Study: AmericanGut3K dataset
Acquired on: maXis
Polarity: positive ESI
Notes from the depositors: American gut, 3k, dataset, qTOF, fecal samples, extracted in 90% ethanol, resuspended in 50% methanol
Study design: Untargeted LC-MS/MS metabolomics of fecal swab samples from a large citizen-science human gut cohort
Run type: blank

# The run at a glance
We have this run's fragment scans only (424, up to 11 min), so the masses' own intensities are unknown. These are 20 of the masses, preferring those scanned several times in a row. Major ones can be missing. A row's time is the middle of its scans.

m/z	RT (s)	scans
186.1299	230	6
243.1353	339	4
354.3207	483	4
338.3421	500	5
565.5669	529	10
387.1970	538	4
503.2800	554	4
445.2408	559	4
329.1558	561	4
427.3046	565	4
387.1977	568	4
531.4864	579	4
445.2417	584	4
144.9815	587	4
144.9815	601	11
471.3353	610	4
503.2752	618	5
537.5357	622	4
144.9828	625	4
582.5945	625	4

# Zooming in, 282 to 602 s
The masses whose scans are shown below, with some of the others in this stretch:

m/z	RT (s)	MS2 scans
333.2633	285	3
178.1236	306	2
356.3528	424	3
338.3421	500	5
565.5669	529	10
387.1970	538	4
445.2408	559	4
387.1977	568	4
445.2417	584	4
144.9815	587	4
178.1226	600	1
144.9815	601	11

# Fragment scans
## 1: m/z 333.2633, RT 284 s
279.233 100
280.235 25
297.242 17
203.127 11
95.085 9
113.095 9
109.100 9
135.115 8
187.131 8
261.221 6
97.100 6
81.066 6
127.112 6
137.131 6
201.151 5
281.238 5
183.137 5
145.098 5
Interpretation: Ion C18H37O5+, likely [M+H]+ of C18H36O5; structure open. Confidence 0.97. Likely class: Fatty Acyls.
Annotated peaks:
95.085: C7H11+
97.100: C7H13+
109.100: C8H13+
113.095: C7H13O+
127.112: C8H15O+
137.131: C10H17+
183.137: C11H19O2+
187.131: C10H19O3+ (loss of C8H18O2)
203.127: C10H19O4+ (loss of C8H18O)
261.221: C18H29O+
279.233: C18H31O2+ (loss of 3 H2O)
297.242: C18H33O3+ (loss of 2 H2O)
Candidates for C18H36O5 [M+H]+, with the chance of each:
10,11,12-trihydroxyoctadecanoic acid, CCCCCCC(O)C(O)C(O)CCCCCCCCC(=O)O 0.09
9,11,12-trihydroxyoctadecanoic acid, CCCCCCC(O)C(O)CC(O)CCCCCCCC(=O)O 0.04
9,10,12-trihydroxyoctadecanoic acid, CCCCCCC(O)CC(O)C(O)CCCCCCCC(=O)O 0.04
Isophloionolic acid, O=C(O)CCCCCCCC(O)C(O)CCCCCCCCO 0.03
something else 0.80

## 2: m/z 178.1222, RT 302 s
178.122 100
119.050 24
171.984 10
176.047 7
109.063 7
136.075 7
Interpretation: Ion formula C11H16NO+; adduct and structure open. Confidence 1.00.
Annotated peaks:
119.050: C8H7O+ (loss of C3H9N)
136.075: C8H10NO+ (loss of C3H6)
178.122: precursor
Candidates for C11H17NO2 [M+H-H2O]+, with the chance of each:
Deterenol, CC(C)NCC(O)c1ccc(O)cc1 0.23
something else 0.77

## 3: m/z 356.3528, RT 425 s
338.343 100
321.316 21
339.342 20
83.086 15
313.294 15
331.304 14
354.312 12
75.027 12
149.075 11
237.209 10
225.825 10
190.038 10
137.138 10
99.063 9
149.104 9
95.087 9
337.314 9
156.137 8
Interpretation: Ion formula C22H46NO2+; adduct and structure open. Confidence 0.95.
Annotated peaks:
83.086: C6H11+
321.316: C22H41O+ (loss of H2O + NH3)
338.343: C22H44NO+ (loss of H2O)

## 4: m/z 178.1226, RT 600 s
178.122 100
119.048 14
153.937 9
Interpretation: Ion formula C11H16NO+; adduct and structure open. Confidence 0.99.
Annotated peaks:
119.048: C8H7O+ (loss of C3H9N)
178.122: precursor

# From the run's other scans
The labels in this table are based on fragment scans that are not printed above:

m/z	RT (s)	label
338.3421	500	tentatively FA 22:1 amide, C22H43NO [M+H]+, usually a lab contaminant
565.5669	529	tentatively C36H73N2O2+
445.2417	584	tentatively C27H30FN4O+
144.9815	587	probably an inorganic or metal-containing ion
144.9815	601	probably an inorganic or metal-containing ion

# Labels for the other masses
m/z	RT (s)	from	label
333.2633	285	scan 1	probably C18H36O5 [M+H]+
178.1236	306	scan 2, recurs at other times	C11H16NO+ (perhaps background, or a peak's tail)
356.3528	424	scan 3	C22H46NO2+
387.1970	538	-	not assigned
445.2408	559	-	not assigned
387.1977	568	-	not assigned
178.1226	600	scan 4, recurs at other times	C11H16NO+ (perhaps background, or a peak's tail)